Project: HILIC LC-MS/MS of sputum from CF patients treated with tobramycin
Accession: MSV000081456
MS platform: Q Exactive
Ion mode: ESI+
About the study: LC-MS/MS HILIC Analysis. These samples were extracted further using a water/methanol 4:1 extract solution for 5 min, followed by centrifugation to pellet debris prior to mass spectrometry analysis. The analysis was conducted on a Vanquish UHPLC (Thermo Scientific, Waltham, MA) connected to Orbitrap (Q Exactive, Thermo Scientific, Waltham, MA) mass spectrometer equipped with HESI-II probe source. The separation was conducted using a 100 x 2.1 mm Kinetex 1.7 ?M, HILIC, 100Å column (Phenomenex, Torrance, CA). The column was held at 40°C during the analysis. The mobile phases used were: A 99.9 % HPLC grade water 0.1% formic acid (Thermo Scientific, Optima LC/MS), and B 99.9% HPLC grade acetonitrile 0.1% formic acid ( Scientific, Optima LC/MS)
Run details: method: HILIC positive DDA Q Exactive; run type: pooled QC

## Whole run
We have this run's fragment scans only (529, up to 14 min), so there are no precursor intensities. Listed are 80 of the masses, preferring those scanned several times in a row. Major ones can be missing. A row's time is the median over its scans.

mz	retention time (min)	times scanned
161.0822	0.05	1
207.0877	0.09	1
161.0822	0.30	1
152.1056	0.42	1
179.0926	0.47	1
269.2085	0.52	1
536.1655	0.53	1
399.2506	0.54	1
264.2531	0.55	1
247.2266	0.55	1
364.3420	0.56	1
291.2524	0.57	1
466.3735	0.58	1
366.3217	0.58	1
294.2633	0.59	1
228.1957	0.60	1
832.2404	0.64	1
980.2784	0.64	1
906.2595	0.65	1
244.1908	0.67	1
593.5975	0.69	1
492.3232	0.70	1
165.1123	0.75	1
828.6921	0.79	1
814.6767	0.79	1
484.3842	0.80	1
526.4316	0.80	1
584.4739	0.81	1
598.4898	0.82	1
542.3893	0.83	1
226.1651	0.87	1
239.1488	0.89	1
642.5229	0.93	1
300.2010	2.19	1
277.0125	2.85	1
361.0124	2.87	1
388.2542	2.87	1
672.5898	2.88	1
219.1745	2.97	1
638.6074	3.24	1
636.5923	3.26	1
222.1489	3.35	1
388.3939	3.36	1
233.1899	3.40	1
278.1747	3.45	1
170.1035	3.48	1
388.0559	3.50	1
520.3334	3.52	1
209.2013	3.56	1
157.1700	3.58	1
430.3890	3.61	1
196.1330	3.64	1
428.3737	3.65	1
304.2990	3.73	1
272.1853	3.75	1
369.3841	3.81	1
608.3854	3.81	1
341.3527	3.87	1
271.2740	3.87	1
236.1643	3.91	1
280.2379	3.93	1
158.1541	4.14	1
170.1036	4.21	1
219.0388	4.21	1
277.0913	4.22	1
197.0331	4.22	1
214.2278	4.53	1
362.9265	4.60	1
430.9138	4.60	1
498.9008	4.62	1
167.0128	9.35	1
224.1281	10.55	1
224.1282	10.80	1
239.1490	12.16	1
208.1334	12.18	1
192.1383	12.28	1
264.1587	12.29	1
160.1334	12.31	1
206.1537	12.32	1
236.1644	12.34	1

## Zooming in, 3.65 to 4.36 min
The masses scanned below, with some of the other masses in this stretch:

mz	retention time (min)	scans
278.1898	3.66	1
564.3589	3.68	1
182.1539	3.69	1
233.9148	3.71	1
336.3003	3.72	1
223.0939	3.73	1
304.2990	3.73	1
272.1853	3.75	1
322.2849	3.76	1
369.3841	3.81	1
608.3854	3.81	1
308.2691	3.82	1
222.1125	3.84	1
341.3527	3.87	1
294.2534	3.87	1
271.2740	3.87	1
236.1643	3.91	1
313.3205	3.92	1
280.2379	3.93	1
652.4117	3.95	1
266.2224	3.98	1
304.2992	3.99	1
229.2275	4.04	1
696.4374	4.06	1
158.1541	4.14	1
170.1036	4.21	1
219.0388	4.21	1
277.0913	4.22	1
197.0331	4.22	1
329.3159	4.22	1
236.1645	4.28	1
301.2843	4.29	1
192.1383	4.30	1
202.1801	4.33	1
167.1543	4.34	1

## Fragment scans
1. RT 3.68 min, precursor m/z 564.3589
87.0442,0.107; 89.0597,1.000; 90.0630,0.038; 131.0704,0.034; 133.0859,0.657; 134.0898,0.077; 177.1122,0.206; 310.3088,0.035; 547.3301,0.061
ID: Neutral formula C24H50O13 ([M+NH4]+); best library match dodecaethylene glycol, SMILES OCCOCCOCCOCCOCCOCCOCCOCCOCCOCCOCCOCCO. A positional isomer or stereoisomer could give the same spectrum.
Peaks:
  547.3301 C24H51O13+ (NH3 lost)
  177.1122 C8H17O4+ (piece *CCOCCOCCOCCO)
  133.0859 C6H13O3+ (piece *CCOCCOCCO)
  131.0704 C6H11O3+
  89.0597 C4H9O2+ (piece *CCOCCO)
  87.0442 C4H7O2+

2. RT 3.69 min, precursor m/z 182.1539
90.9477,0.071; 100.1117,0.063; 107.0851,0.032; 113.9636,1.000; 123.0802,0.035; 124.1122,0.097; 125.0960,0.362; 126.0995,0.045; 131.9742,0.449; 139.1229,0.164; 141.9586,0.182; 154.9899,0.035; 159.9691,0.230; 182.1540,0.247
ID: Best ion formula, uncertain: C11H20NO+. Some main peaks are unassigned, so the spectrum may be mixed.

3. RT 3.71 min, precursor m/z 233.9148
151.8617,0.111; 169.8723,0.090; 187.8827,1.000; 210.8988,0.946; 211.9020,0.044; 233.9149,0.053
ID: Likely inorganic or metal-containing ion. Estimated probability 0.80.

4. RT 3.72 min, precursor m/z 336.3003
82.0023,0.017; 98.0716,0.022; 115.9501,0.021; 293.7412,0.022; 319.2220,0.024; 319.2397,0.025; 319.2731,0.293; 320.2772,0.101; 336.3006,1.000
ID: Best ion formula, uncertain: C20H38N3O+. Estimated probability 0.68.
Peaks:
  336.3006 C20H38N3O+ (precursor)
  319.2731 C20H35N2O+ (NH3 lost)
  98.0716 C4H8N3+

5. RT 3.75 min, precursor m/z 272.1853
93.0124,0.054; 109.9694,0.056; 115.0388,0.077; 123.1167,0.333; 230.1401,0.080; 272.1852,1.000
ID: Best ion formula, uncertain: C14H26NO4+. Estimated probability 0.71.
Peaks:
  272.1852 C14H26NO4+ (precursor)
  123.1167 C9H15+
  115.0388 C5H7O3+

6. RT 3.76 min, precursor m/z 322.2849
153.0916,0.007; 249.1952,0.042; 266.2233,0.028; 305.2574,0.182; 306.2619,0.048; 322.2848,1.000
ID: Best ion formula, uncertain: C19H36N3O+.

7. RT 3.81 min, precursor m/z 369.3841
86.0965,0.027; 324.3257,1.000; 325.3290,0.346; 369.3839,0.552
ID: Likely Stearamidopropyl dimethylamine, CCCCCCCCCCCCCCCCCC(=O)NCCCN(C)C or a close isomer (C23H48N2O, [M+H]+). Estimated probability 0.80.
Peaks:
  369.3839 C23H49N2O+ (precursor)
  324.3257 C21H42NO+ (C2H7N lost)

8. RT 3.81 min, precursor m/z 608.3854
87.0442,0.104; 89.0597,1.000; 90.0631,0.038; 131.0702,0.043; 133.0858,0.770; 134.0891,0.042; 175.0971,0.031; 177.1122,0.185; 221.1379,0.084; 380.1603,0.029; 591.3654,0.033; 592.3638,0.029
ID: Tentative: HO-PEG13-OH (C26H54O14, [M+NH4]+), C(COCCOCCOCCO)OCCOCCOCCOCCOCCOCCOCCOCCOCCO, or a close isomer.
Peaks:
  221.1379 C10H21O5+
  177.1122 C8H17O4+
  133.0858 C6H13O3+
  89.0597 C4H9O2+
  87.0442 C4H7O2+

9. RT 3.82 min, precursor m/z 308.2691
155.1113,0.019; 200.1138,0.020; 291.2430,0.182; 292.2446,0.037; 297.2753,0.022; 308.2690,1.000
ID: Ion C18H34N3O+, likely [M+H]+ of C18H33N3O; structure open. Estimated probability 0.81.
Peaks:
  308.2690 C18H34N3O+ (precursor)
  291.2430 C18H31N2O+ (NH3 lost)

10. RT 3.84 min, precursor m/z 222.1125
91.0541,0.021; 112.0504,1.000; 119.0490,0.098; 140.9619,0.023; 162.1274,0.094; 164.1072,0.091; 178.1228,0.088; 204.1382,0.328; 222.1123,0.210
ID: Best ion formula, uncertain: C12H16NO3+.

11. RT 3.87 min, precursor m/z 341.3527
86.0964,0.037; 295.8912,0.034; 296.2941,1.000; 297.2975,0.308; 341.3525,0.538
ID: Likely N-[3-(dimethylamino)propyl]hexadecanamide, CCCCCCCCCCCCCCCC(=O)NCCCN(C)C or a close isomer (C21H44N2O, [M+H]+). Estimated probability 0.71. Class: Fatty Acyls.
Peaks:
  341.3525 C21H45N2O+ (precursor)
  296.2941 C19H38NO+ (C2H7N lost)

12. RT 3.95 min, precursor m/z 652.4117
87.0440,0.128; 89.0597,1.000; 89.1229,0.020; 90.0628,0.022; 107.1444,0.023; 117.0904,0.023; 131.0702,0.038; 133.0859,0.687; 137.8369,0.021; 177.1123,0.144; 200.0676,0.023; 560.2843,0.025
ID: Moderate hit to HO-PEG14-OH, C(COCCOCCOCCOCCOCCOCCO)OCCOCCOCCOCCOCCOCCOCCO; C28H58O15 as [M+NH4]+. The formula is firmer than the structure.
Peaks:
  177.1123 C8H17O4+
  133.0859 C6H13O3+
  131.0702 C6H11O3+
  117.0904 C6H13O2+
  89.0597 C4H9O2+
  87.0440 C4H7O2+

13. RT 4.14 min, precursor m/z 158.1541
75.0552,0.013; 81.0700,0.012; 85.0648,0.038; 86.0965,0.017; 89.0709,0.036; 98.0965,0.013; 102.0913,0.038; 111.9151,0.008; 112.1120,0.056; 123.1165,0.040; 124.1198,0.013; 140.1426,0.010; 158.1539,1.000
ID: Ion C9H20NO+, likely [M+H]+ of C9H19NO; structure open. Estimated probability 0.82.
Peaks:
  158.1539 C9H20NO+ (precursor)
  140.1426 C9H18N+ (H2O lost)
  123.1165 C9H15+ (H2O + NH3 lost)
  112.1120 C7H14N+ (C2H6O lost)
  102.0913 C5H12NO+ (C4H8 lost)
  98.0965 C6H12N+ (C3H8O lost)
  86.0965 C5H12N+ (C4H8O lost)
  85.0648 C5H9O+ (C4H11N lost)
  81.0700 C6H9+
Structure candidates for C9H19NO [M+H]+, most likely first:
  2,2,6,6-Tetramethyl-4-piperidinol, CC1(C)CC(O)CC(C)(C)N1 (17%)
  something else (83%)

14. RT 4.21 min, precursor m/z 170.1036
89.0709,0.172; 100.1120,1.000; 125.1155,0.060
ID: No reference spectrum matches. No formula scored well. By mass alone: 100.1120 C6H14N+, 89.0709 C3H9N2O+.

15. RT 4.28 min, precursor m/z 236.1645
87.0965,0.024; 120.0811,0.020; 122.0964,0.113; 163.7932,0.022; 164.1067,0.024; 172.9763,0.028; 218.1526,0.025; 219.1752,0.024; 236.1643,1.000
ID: The ion is C14H22NO2+. Estimated probability 1.00.
Peaks:
  236.1643 C14H22NO2+ (precursor)
  164.1067 C10H14NO+ (C4H8O lost)
  122.0964 C8H12N+
  120.0811 C8H10N+

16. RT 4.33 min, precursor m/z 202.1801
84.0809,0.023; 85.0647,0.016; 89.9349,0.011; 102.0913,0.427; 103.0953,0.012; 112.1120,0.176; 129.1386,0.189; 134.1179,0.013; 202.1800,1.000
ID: The ion is C11H24NO2+. Estimated probability 1.00.
Peaks:
  202.1800 C11H24NO2+ (precursor)
  112.1120 C7H14N+ (C4H10O2 lost)
  102.0913 C5H12NO+
  84.0809 C5H10N+
Structure candidates for C11H23NO2 [M+H]+, most likely first:
  4-Hydroxy-1-(2-hydroxyethyl)-2,2,6,6-tetramethylpiperidine, CC1(C)CC(O)CC(C)(C)N1CCO (31%)
  something else (69%)

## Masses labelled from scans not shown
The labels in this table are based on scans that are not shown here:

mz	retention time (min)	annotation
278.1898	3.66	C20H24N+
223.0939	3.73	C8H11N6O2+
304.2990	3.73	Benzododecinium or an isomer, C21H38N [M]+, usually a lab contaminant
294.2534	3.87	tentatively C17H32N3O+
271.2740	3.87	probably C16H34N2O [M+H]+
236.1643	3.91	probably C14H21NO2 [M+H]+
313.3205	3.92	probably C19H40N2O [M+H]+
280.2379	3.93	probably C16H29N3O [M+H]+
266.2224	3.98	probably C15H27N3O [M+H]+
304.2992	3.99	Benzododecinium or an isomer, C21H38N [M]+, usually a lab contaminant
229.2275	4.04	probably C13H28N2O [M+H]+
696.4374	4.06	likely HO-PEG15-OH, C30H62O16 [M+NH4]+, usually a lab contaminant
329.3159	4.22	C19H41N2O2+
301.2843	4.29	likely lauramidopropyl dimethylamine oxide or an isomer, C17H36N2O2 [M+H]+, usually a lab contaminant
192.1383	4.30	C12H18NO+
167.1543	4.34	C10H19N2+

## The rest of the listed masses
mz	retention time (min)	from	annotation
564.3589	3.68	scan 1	putatively dodecaethylene glycol, C24H50O13 [M+NH4]+, usually a lab contaminant
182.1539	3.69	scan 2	tentatively C11H20NO+ (the spectrum may be mixed)
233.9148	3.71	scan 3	probably an inorganic or metal-containing ion
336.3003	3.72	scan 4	tentatively C20H38N3O+
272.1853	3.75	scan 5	tentatively C14H26NO4+
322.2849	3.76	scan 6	tentatively C19H36N3O+
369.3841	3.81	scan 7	likely Stearamidopropyl dimethylamine or an isomer, C23H48N2O [M+H]+, usually a lab contaminant
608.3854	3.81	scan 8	tentatively HO-PEG13-OH or an isomer, C26H54O14 [M+NH4]+, usually a lab contaminant
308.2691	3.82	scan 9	probably C18H33N3O [M+H]+
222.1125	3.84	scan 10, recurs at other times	tentatively C12H16NO3+ (perhaps background, or a peak's tail)
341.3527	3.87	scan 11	likely N-[3-(dimethylamino)propyl]hexadecanamide or an isomer, C21H44N2O [M+H]+, usually a lab contaminant
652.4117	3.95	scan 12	tentatively HO-PEG14-OH or an isomer, C28H58O15 [M+NH4]+, usually a lab contaminant
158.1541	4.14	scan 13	probably C9H19NO [M+H]+
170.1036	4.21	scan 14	unassigned
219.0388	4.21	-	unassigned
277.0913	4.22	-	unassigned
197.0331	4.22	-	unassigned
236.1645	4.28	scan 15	C14H22NO2+
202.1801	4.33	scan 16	C11H24NO2+